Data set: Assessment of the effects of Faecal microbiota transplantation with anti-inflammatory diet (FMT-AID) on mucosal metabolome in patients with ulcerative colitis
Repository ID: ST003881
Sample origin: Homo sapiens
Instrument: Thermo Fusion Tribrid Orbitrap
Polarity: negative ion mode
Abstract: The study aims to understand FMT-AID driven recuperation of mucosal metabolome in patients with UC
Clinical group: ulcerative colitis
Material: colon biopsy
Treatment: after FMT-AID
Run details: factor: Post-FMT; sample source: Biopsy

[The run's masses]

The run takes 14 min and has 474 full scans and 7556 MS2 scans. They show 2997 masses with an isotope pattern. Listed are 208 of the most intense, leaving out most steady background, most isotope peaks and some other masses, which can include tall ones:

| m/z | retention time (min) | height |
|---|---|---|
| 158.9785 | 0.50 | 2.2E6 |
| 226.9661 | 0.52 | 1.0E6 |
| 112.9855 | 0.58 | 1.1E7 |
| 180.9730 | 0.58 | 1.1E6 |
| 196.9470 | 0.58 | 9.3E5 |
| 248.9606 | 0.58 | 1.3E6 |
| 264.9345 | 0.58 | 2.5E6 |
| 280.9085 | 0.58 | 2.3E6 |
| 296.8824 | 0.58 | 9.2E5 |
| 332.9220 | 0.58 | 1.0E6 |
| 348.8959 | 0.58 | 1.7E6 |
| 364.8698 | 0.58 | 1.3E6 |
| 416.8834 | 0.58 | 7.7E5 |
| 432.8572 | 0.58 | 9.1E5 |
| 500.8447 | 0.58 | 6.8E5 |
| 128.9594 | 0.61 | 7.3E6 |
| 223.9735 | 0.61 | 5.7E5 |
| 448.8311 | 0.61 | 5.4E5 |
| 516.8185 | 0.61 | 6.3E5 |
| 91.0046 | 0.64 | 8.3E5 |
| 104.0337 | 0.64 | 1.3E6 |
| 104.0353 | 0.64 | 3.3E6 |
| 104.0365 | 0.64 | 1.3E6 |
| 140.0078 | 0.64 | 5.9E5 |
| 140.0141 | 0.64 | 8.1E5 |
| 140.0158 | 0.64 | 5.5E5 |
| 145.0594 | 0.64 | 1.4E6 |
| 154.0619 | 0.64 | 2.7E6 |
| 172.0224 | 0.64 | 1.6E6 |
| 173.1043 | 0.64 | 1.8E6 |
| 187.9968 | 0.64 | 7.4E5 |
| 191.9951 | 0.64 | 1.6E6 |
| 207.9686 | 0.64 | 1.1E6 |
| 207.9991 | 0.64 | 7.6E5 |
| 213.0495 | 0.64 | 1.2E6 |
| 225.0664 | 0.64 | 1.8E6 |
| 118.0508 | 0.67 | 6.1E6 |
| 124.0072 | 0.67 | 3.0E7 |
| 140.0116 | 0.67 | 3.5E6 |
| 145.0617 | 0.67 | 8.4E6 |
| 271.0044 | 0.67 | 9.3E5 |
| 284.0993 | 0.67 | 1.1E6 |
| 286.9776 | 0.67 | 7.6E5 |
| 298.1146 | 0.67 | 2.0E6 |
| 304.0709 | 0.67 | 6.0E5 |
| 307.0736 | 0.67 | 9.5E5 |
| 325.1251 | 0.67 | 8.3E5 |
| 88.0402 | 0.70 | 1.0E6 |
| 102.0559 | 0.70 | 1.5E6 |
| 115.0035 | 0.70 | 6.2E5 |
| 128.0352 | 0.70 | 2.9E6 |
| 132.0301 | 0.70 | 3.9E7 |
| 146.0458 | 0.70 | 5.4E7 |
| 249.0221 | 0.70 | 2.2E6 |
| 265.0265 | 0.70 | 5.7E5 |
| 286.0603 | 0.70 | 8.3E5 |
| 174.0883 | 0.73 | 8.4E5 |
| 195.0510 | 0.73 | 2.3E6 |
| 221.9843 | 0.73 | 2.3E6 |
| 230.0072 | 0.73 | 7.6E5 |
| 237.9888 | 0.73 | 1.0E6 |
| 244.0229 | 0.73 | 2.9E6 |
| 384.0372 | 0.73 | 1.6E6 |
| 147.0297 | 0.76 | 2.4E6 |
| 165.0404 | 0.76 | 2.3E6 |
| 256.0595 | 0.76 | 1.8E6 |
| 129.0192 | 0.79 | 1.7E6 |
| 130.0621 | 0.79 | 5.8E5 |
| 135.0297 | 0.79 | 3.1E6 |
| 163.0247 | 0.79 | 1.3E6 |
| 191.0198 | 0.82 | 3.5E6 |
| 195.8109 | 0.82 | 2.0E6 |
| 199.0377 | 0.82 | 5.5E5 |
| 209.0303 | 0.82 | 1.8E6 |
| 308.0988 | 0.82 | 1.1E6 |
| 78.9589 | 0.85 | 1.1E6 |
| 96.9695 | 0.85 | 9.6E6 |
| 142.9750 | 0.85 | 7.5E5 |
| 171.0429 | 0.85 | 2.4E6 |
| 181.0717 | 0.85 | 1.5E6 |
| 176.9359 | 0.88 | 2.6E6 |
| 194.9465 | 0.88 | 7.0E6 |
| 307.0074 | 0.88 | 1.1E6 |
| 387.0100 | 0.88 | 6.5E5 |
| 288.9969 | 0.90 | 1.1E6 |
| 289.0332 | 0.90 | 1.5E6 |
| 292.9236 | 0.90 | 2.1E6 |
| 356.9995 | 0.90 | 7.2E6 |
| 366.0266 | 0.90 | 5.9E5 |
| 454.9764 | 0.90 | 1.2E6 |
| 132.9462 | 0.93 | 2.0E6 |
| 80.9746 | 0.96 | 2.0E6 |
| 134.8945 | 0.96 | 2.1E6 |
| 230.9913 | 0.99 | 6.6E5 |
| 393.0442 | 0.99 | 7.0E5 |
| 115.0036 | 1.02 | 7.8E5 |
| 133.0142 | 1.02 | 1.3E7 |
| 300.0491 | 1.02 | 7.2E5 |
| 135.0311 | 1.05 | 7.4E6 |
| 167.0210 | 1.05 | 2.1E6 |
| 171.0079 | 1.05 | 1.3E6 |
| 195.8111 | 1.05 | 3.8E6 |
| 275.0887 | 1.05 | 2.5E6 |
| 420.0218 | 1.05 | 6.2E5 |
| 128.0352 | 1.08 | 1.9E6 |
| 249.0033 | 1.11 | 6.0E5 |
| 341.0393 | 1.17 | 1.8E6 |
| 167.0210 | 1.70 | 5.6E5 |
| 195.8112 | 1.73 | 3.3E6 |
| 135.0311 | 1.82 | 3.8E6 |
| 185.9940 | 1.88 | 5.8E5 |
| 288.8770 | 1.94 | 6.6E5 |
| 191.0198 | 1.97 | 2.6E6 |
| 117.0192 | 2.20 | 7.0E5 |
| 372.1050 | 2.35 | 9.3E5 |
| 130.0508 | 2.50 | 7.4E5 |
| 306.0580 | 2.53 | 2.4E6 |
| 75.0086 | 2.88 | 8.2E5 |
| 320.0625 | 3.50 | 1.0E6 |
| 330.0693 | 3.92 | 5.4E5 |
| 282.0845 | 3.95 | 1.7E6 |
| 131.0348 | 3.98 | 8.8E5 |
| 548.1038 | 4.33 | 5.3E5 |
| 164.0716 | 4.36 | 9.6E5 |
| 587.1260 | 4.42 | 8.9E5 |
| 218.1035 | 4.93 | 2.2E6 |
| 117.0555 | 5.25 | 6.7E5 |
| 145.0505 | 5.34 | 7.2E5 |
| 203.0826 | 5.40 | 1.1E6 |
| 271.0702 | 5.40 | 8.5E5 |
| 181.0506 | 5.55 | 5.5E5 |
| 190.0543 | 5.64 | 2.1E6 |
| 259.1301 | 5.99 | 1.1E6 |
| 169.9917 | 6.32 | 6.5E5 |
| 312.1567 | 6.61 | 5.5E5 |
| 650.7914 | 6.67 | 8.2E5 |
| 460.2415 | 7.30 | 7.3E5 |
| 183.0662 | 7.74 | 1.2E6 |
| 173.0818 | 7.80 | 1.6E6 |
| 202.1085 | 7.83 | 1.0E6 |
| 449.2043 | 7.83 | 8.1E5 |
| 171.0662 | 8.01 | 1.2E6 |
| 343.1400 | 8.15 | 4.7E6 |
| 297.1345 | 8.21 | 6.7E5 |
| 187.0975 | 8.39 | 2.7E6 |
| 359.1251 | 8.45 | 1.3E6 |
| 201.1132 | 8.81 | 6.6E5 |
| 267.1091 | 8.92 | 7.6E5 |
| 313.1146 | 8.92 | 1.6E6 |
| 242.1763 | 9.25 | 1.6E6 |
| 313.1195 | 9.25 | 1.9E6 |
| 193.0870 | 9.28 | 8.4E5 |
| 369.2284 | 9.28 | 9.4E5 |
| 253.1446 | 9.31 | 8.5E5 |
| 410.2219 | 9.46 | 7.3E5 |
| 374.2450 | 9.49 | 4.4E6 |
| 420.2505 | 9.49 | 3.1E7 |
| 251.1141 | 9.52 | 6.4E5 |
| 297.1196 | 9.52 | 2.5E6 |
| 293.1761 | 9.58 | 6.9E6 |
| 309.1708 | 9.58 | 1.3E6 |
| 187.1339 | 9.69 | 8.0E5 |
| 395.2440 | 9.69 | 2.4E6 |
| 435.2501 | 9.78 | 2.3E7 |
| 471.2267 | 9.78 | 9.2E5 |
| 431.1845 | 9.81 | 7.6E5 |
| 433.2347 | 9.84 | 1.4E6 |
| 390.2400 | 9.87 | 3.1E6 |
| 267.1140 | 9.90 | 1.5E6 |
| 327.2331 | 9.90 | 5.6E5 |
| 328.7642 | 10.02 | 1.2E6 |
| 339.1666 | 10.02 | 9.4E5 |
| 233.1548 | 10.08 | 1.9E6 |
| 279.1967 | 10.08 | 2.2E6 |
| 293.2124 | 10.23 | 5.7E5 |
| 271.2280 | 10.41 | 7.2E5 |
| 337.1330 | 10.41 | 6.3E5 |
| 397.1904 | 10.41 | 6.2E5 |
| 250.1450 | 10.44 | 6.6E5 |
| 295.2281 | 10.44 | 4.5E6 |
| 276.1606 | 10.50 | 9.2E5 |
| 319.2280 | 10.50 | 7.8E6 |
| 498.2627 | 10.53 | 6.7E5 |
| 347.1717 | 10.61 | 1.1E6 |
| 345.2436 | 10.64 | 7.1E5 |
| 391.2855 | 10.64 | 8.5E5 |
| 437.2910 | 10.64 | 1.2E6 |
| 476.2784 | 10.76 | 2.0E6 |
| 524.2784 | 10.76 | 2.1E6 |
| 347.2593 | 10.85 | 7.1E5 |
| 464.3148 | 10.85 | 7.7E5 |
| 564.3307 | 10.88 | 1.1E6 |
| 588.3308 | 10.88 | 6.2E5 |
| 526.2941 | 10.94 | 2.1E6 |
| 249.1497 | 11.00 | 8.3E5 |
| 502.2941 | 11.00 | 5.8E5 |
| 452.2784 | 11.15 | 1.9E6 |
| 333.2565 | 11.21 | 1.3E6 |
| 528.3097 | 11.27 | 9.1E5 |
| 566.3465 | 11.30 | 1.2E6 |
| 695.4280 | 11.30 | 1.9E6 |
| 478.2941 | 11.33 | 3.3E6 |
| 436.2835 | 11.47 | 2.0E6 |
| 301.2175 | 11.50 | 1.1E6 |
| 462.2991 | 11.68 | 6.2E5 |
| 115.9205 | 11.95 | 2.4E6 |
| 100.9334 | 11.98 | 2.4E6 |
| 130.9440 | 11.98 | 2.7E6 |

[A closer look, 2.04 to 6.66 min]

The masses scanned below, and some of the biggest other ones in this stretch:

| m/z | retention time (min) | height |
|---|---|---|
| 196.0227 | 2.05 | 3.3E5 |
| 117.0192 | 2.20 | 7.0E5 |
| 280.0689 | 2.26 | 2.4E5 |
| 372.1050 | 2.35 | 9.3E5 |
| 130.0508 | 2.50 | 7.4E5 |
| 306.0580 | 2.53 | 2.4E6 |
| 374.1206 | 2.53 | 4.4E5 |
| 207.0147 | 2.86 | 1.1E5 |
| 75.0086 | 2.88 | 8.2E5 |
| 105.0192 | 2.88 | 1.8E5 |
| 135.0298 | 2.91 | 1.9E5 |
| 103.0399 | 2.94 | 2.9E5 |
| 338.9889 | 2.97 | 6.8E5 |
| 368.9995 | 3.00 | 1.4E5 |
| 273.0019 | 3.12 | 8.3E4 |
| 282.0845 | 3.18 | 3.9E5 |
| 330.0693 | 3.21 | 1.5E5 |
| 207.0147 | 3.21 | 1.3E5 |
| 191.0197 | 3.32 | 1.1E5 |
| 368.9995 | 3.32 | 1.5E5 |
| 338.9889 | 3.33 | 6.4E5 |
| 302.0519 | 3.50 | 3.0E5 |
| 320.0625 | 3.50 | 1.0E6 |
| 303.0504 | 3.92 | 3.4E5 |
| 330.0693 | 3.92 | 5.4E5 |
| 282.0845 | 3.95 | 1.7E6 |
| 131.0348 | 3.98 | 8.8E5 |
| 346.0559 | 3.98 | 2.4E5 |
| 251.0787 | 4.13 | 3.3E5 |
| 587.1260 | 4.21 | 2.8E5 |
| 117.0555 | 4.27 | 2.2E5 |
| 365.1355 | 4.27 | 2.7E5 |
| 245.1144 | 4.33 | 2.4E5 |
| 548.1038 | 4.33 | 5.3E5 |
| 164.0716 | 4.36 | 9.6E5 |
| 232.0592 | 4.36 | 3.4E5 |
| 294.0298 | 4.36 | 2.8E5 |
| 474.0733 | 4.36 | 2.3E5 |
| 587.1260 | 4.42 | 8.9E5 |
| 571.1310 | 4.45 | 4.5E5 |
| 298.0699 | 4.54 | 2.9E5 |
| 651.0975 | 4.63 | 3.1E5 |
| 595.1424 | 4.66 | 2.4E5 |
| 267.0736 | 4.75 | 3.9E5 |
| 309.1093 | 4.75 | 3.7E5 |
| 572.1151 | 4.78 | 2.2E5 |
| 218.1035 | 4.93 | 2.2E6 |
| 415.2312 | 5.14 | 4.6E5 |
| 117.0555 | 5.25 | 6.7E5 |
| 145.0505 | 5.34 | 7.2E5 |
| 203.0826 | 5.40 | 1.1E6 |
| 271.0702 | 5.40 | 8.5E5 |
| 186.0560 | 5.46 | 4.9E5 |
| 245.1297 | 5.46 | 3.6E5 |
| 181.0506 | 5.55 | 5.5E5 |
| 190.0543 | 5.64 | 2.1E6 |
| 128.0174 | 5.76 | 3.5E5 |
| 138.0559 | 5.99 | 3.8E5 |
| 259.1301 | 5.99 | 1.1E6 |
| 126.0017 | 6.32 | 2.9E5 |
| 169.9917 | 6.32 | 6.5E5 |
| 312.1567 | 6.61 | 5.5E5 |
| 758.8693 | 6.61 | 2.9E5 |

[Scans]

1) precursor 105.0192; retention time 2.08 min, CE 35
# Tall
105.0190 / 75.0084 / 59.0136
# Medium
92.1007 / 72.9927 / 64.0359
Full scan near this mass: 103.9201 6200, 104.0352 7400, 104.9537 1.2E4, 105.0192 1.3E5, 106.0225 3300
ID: Ion formula C3H5O4-; adduct and structure open.
Fragment ions:
  59.0136 C2H3O2- loss of CH2O2
  72.9927 C2HO3- loss of CH4O
  75.0084 C2H3O3- loss of CH2O
  105.0190 C3H5O4- (precursor)

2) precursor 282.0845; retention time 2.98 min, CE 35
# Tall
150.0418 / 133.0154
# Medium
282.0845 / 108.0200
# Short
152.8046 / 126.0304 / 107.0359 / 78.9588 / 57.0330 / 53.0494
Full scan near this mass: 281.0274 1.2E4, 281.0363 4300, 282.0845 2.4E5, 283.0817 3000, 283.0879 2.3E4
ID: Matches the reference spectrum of Guanosine. Formula C10H13N5O5, ion [M-H]-, structure N=c1nc(O)c2ncn(C3OC(CO)C(O)C3O)c2[nH]1. Class: Nucleosides, nucleotides, and analogues > Purine nucleosides.
Fragment ions:
  107.0359 C4H3N4-
  108.0200 C4H2N3O-
  126.0304 C4H4N3O2-
  150.0418 C5H4N5O- from *n1cnc2c(O)nc(=N)[nH]c21
  282.0845 C10H12N5O5- (precursor)

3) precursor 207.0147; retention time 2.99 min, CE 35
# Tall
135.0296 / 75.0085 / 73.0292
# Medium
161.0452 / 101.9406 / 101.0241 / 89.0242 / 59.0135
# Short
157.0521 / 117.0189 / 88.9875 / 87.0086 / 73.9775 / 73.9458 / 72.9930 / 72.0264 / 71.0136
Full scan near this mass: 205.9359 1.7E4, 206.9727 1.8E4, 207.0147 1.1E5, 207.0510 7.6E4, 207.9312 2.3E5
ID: Likely formula C6H8O8 ([M-H]-, ion C6H7O8-).
Fragment ions:
  59.0135 C2H3O2-
  71.0136 C3H3O2-
  73.0292 C3H5O2-
  75.0085 C2H3O3-
  89.0242 C3H5O3-
  101.0241 C4H5O3-
  135.0296 C4H7O5- loss of C2O3
Possible structures for C6H8O8 [M-H]- (probability):
  3,4-dihydroxy-2-oxalooxybutanoic acid, O=C(O)C(=O)OC(C(=O)O)C(O)CO: 0.37
  2,3-dihydroxy-4-oxalooxybutanoic acid, O=C(O)C(=O)OCC(O)C(O)C(=O)O (in silico): 0.07
  2,4-dihydroxy-3-oxalooxybutanoic acid, O=C(O)C(=O)OC(CO)C(O)C(=O)O (in silico): 0.03
  something else: 0.53

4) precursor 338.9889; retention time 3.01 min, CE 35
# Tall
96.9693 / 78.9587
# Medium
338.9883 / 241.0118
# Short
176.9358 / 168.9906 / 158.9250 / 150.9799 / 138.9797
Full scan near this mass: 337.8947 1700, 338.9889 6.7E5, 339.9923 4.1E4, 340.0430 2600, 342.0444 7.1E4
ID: Likely formula C6H14O12P2 ([M-H]-, ion C6H13O12P2-). Likely class: Organooxygen compounds.
Fragment ions:
  78.9587 O3P-
  96.9693 H2O4P-
  241.0118 C6H10O8P- loss of H3PO4
  338.9883 C6H13O12P2- (precursor)

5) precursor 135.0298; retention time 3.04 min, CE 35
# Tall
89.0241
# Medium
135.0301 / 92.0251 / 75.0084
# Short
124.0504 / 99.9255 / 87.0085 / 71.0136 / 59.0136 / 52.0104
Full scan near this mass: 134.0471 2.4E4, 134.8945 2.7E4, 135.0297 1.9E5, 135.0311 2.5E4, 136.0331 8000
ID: Ion formula C4H7O5-; adduct and structure open.
Fragment ions:
  75.0084 C2H3O3- loss of C2H4O2
  89.0241 C3H5O3- loss of CH2O2
  135.0301 C4H7O5- (precursor)

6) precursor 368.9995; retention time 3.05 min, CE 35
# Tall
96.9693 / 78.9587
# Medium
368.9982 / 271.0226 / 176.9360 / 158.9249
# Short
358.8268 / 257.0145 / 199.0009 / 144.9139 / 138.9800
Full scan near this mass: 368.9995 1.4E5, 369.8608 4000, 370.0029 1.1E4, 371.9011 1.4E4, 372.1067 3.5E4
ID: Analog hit: Fructose 1,6-biphosphate | O=C(C(O)COP(=O)(O)O)C(O)C(O)COP(=O)(O)O | [M-H]- | delta +30.0106 | +CH2O. Ion C7H15O13P2-, neutral C7H16O13P2.
Fragment ions:
  78.9587 O3P-
  96.9693 H2O4P-
  138.9800 C2H4O5P-
  199.0009 C4H8O7P-
  271.0226 C7H12O9P- loss of H3PO4
  368.9982 C7H15O13P2- (precursor)

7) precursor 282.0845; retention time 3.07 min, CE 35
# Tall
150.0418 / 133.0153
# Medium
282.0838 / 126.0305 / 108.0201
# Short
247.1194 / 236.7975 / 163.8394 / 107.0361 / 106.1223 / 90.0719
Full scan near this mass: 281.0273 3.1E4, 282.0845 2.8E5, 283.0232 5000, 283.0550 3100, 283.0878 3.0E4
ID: [M-H]-, C10H13N5O5, N=c1nc(O)c2ncn(C3OC(CO)C(O)C3O)c2[nH]1, Guanosine [level 2] Regioisomers cannot be ruled out by MS2. Belongs to Purine nucleosides.
Fragment ions:
  107.0361 C4H3N4-
  108.0201 C4H2N3O-
  126.0305 C4H4N3O2-
  150.0418 C5H4N5O- from *n1cnc2c(O)nc(=N)[nH]c21
  282.0838 C10H12N5O5- (precursor)

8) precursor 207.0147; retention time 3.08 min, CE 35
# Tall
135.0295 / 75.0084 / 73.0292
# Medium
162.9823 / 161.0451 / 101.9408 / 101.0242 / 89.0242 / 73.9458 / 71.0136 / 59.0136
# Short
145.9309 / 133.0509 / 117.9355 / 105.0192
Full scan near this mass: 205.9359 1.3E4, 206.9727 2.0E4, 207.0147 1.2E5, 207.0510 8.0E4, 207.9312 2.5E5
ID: Likely formula C6H8O8 ([M-H]-, ion C6H7O8-).
Fragment ions:
  59.0136 C2H3O2-
  71.0136 C3H3O2-
  73.0292 C3H5O2-
  75.0084 C2H3O3-
  89.0242 C3H5O3-
  101.0242 C4H5O3-
  135.0295 C4H7O5- loss of C2O3
Possible structures for C6H8O8 [M-H]- (probability):
  3,4-dihydroxy-2-oxalooxybutanoic acid, O=C(O)C(=O)OC(C(=O)O)C(O)CO: 0.37
  2,3-dihydroxy-4-oxalooxybutanoic acid, O=C(O)C(=O)OCC(O)C(O)C(=O)O (in silico): 0.07
  2,4-dihydroxy-3-oxalooxybutanoic acid, O=C(O)C(=O)OC(CO)C(O)C(=O)O (in silico): 0.03
  something else: 0.53

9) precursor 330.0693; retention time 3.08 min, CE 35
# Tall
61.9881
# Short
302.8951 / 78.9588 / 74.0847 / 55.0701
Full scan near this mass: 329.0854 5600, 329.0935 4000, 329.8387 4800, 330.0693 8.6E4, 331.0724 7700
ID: Formula only (level 4): ion C10H12N5O8-; adduct uncertain.

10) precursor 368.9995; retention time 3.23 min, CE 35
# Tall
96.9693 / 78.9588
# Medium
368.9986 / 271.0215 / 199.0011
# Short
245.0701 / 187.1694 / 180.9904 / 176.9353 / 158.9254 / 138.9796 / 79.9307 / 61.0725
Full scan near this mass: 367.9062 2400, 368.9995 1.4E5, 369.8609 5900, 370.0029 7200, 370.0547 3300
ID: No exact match. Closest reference: Fructose 1,6-biphosphate, O=C(C(O)COP(=O)(O)O)C(O)C(O)COP(=O)(O)O ([M-H]- 338.9888), shifted by +30.0106 (+CH2O). Ion C7H15O13P2-, neutral C7H16O13P2.
Fragment ions:
  78.9588 O3P-
  96.9693 H2O4P-
  138.9796 C2H4O5P-
  180.9904 C4H6O6P-
  199.0011 C4H8O7P-
  271.0215 C7H12O9P- loss of H3PO4
  368.9986 C7H15O13P2- (precursor)

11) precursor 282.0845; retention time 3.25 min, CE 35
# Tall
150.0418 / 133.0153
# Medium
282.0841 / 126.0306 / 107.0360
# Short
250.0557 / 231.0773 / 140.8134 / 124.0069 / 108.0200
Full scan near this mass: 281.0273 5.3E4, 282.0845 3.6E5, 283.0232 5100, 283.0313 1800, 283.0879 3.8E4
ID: [M-H]- of Guanosine (C10H13N5O5); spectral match. N=c1nc(O)c2ncn(C3OC(CO)C(O)C3O)c2[nH]1. (Nucleosides, nucleotides, and analogues > Purine nucleosides).
Fragment ions:
  107.0360 C4H3N4-
  108.0200 C4H2N3O-
  126.0306 C4H4N3O2-
  150.0418 C5H4N5O- from *n1cnc2c(O)nc(=N)[nH]c21
  282.0841 C10H12N5O5- (precursor)

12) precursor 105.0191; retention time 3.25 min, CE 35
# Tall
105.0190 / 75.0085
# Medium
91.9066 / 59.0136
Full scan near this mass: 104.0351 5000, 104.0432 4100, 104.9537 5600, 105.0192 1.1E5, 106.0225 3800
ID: Ion formula C3H5O4-; adduct and structure open.
Fragment ions:
  59.0136 C2H3O2- loss of CH2O2
  75.0085 C2H3O3- loss of CH2O
  105.0190 C3H5O4- (precursor)

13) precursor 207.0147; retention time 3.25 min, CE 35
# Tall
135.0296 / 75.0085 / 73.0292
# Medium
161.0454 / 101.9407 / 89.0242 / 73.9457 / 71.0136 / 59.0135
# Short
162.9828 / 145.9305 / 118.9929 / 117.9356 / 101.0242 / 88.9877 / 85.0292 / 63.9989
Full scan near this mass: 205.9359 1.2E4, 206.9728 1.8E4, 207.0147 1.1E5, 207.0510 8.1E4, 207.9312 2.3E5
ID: Likely formula C6H8O8 ([M-H]-, ion C6H7O8-).
Fragment ions:
  59.0135 C2H3O2-
  71.0136 C3H3O2-
  73.0292 C3H5O2-
  75.0085 C2H3O3-
  89.0242 C3H5O3-
  101.0242 C4H5O3-
  135.0296 C4H7O5- loss of C2O3
Possible structures for C6H8O8 [M-H]- (probability):
  3,4-dihydroxy-2-oxalooxybutanoic acid, O=C(O)C(=O)OC(C(=O)O)C(O)CO: 0.37
  2,3-dihydroxy-4-oxalooxybutanoic acid, O=C(O)C(=O)OCC(O)C(O)C(=O)O (in silico): 0.07
  2,4-dihydroxy-3-oxalooxybutanoic acid, O=C(O)C(=O)OC(CO)C(O)C(=O)O (in silico): 0.03
  something else: 0.53

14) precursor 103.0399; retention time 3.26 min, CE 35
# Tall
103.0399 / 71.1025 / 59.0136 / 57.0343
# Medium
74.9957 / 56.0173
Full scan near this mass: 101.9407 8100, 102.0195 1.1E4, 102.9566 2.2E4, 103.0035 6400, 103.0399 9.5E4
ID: Ion formula C4H7O3-; adduct and structure open.
Fragment ions:
  57.0343 C3H5O- loss of CH2O2
  59.0136 C2H3O2- loss of C2H4O
  103.0399 C4H7O3- (precursor)

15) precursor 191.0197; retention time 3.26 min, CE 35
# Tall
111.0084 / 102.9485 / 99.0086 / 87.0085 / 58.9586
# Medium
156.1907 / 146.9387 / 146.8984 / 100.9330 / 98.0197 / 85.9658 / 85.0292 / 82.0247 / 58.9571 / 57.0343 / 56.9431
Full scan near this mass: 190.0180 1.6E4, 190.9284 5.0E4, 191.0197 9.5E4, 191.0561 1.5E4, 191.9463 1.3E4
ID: Citric acid, O=C(O)CC(O)(CC(=O)O)C(=O)O; C6H8O7, [M-H]-. No standard was run. Likely class: Carboxylic acids and derivatives.
Fragment ions:
  57.0343 C3H5O-
  85.0292 C4H5O2-
  87.0085 C3H3O3-
  99.0086 C4H3O3- loss of C2H4O4
  111.0084 C5H3O3- loss of CH4O4
Possible structures for C6H8O7 [M-H]- (probability):
  Citric acid, O=C(O)CC(O)(CC(=O)O)C(=O)O: 0.92
  something else: 0.08

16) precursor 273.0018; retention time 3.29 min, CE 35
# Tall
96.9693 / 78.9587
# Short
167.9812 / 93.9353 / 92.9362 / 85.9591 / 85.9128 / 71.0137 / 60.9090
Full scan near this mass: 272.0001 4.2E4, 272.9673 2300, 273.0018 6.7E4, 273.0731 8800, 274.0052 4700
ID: Likely formula C6H11O10P ([M-H]-, ion C6H10O10P-). Likely class: Organooxygen compounds.
Fragment ions:
  78.9587 O3P-
  96.9693 H2O4P-
Possible structures for C6H11O10P [M-H]- (probability):
  glucuronic acid 1-phosphate, O=C(O)C1OC(OP(=O)(O)O)C(O)C(O)C1O: 0.06
  6-phospho-2-dehydro-gluconate, O=C(O)C(=O)C(O)C(O)C(O)COP(=O)(O)O: 0.06
  2,3,4-trihydroxy-6-oxo-5-phosphonooxyhexanoic acid, O=CC(OP(=O)(O)O)C(O)C(O)C(O)C(=O)O: 0.06
  4,5,6-trihydroxy-2-oxo-3-phosphonooxyhexanoic acid, O=C(O)C(=O)C(OP(=O)(O)O)C(O)C(O)CO: 0.04
  something else: 0.78

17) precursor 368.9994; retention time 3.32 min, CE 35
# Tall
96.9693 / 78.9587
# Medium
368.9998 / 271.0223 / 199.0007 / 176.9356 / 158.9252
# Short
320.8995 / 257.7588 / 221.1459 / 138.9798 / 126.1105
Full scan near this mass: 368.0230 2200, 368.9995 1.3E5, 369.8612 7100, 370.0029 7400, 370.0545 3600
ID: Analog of Fructose 1,6-biphosphate (O=C(C(O)COP(=O)(O)O)C(O)C(O)COP(=O)(O)O); mass difference +30.0106, +CH2O. Ion C7H15O13P2-, neutral C7H16O13P2.
Fragment ions:
  78.9587 O3P-
  96.9693 H2O4P-
  138.9798 C2H4O5P-
  199.0007 C4H8O7P-
  271.0223 C7H12O9P- loss of H3PO4
  368.9998 C7H15O13P2- (precursor)

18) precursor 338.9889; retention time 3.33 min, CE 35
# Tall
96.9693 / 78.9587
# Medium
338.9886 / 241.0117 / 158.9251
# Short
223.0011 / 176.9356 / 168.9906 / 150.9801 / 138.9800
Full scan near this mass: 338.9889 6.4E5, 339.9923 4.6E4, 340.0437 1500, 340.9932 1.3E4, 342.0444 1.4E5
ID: Likely formula C6H14O12P2 ([M-H]-, ion C6H13O12P2-). Likely class: Organooxygen compounds.
Fragment ions:
  78.9587 O3P-
  96.9693 H2O4P-
  241.0117 C6H10O8P- loss of H3PO4
  338.9886 C6H13O12P2- (precursor)

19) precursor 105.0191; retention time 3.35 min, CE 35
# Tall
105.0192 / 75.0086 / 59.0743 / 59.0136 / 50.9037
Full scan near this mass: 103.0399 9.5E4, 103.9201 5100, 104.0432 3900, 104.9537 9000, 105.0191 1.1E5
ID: Ion formula C3H5O4-; adduct and structure open.
Fragment ions:
  59.0136 C2H3O2- loss of CH2O2
  75.0086 C2H3O3- loss of CH2O
  105.0192 C3H5O4- (precursor)

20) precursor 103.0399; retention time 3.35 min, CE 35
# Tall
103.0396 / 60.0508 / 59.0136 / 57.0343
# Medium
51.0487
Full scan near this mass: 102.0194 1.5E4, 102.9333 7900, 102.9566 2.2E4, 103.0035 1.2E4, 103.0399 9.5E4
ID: Ion formula C4H7O3-; adduct and structure open.
Fragment ions:
  57.0343 C3H5O- loss of CH2O2
  59.0136 C2H3O2- loss of C2H4O
  103.0396 C4H7O3- (precursor)

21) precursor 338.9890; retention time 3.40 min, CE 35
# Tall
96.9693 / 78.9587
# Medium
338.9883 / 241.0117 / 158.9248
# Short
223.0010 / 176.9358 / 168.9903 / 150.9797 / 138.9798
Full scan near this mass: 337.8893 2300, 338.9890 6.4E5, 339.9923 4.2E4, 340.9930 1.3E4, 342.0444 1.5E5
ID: Likely formula C6H14O12P2 ([M-H]-, ion C6H13O12P2-). Likely class: Organooxygen compounds.
Fragment ions:
  78.9587 O3P-
  96.9693 H2O4P-
  241.0117 C6H10O8P- loss of H3PO4
  338.9883 C6H13O12P2- (precursor)

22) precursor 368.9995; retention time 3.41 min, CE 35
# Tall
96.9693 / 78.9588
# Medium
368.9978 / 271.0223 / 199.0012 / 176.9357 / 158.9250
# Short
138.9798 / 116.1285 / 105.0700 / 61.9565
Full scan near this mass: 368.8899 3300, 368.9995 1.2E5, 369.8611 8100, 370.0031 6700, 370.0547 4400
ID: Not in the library, but it fragments like Fructose 1,6-biphosphate (O=C(C(O)COP(=O)(O)O)C(O)C(O)COP(=O)(O)O) offset by +30.0106 = +CH2O. Ion C7H15O13P2-, neutral C7H16O13P2.
Fragment ions:
  78.9588 O3P-
  96.9693 H2O4P-
  138.9798 C2H4O5P-
  199.0012 C4H8O7P-
  271.0223 C7H12O9P- loss of H3PO4
  368.9978 C7H15O13P2- (precursor)

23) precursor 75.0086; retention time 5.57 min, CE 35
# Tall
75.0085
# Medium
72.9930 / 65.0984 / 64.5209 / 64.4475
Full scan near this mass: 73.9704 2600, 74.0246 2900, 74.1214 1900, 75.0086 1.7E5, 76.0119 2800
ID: Ion formula C2H3O3-; adduct and structure open. This scan alone may not settle the call.

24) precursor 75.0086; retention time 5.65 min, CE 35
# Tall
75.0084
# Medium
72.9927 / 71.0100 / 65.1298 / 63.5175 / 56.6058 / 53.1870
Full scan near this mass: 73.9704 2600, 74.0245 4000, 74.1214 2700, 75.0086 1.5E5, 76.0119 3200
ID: Ion formula C2H3O3-; adduct and structure open. This scan alone may not settle the call.

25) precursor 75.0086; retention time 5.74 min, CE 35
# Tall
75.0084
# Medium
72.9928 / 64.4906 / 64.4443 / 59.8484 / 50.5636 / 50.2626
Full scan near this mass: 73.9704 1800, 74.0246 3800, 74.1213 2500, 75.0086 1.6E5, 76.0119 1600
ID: Ion formula C2H3O3-; adduct and structure open. This scan alone may not settle the call.

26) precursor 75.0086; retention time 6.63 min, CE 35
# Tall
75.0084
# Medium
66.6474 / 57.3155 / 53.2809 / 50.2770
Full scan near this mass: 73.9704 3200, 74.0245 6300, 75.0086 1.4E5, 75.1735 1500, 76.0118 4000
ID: Ion formula C2H3O3-; adduct and structure open. This scan alone may not settle the call.

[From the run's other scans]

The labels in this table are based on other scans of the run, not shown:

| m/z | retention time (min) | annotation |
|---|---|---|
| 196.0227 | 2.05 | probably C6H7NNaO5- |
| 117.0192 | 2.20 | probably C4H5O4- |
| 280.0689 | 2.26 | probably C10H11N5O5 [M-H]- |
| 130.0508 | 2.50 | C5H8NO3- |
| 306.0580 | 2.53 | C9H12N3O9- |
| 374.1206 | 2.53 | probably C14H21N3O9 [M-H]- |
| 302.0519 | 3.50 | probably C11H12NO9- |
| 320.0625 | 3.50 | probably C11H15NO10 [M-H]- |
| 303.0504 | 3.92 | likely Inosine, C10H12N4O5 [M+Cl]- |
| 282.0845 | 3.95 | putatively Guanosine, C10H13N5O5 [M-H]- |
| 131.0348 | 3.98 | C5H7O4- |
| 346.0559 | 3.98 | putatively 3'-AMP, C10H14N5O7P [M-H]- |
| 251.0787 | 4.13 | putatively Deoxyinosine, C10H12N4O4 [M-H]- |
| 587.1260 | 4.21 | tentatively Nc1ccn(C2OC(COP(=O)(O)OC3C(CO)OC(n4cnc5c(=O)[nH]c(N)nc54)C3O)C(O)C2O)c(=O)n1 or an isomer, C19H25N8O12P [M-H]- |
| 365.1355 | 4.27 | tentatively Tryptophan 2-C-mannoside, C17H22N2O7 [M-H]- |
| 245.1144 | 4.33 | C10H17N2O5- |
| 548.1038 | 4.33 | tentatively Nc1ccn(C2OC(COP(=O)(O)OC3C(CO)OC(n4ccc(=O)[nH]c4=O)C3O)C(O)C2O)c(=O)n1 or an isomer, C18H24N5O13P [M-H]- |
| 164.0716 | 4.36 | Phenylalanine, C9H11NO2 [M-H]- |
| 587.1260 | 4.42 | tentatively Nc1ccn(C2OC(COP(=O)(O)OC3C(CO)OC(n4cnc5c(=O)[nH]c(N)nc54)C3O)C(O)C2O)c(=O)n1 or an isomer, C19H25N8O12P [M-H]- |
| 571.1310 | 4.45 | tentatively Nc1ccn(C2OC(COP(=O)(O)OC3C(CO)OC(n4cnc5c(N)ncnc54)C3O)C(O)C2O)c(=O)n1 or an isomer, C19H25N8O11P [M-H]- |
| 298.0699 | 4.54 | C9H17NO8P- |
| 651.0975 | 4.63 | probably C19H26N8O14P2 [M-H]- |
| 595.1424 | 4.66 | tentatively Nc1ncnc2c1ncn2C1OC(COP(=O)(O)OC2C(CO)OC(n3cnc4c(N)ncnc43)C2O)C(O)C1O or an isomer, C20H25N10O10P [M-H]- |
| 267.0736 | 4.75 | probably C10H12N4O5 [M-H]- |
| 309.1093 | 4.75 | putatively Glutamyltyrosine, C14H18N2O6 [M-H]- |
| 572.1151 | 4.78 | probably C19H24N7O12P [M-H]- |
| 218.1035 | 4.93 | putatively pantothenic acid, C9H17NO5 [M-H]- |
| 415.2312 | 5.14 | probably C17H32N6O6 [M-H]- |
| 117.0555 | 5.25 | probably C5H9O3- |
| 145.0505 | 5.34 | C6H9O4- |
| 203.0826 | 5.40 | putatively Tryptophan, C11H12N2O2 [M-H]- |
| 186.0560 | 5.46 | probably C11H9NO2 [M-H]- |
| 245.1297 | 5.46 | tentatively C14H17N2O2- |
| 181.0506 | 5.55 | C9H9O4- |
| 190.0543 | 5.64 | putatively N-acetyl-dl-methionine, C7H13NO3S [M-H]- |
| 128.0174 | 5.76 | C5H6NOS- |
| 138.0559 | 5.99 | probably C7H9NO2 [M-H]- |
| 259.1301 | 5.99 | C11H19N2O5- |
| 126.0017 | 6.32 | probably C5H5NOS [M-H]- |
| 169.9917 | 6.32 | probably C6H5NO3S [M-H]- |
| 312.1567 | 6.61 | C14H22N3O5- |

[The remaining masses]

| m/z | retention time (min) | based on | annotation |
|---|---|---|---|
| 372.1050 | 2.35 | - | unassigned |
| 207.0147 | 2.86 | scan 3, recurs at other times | probably C6H8O8 [M-H]- (perhaps background, or a peak's tail) |
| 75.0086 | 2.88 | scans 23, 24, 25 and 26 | probably C2H3O3- |
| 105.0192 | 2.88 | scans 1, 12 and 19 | C3H5O4- |
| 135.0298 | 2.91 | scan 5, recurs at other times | C4H7O5- (perhaps background, or a peak's tail) |
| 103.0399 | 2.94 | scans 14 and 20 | C4H7O3- |
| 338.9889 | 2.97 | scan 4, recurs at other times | probably C6H14O12P2 [M-H]- (perhaps background, or a peak's tail) |
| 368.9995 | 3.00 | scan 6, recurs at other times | probably C7H16O13P2 [M-H]- (perhaps background, or a peak's tail) |
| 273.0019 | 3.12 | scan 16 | probably C6H11O10P [M-H]- |
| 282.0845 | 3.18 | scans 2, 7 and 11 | putatively Guanosine, C10H13N5O5 [M-H]- |
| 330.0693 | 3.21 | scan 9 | C10H12N5O8- |
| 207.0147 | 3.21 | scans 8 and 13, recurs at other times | probably C6H8O8 [M-H]- (perhaps background, or a peak's tail) |
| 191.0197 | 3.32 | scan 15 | Citric acid, C6H8O7 [M-H]- |
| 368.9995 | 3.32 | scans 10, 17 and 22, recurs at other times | probably C7H16O13P2 [M-H]- (perhaps background, or a peak's tail) |
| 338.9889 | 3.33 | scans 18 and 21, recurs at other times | probably C6H14O12P2 [M-H]- (perhaps background, or a peak's tail) |
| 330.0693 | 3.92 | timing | probably [M+NO3]- of the molecule that gives 303.0504 (likely Inosine) |
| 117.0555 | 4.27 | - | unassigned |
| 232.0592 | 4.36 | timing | probably [M-H+HCOONa]- of the molecule that gives 164.0716 (Phenylalanine) |
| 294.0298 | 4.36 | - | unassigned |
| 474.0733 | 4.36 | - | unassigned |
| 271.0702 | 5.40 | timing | probably [M-H+HCOONa]- of the molecule that gives 203.0826 (putatively Tryptophan) |
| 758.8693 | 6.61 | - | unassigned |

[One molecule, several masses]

- At 3.92 min, 2 masses probably come from one molecule, likely Inosine (C10H12N4O5): 303.0504 [M+Cl]- and 330.0693 [M+NO3]-.
- At 4.36 min, 2 masses probably come from one molecule, Phenylalanine (C9H11NO2): 164.0716 [M-H]- and 232.0592 [M-H+HCOONa]-.
- At 5.40 min, 2 masses probably come from one molecule, putatively Tryptophan (C11H12N2O2): 203.0826 [M-H]- and 271.0702 [M-H+HCOONa]-.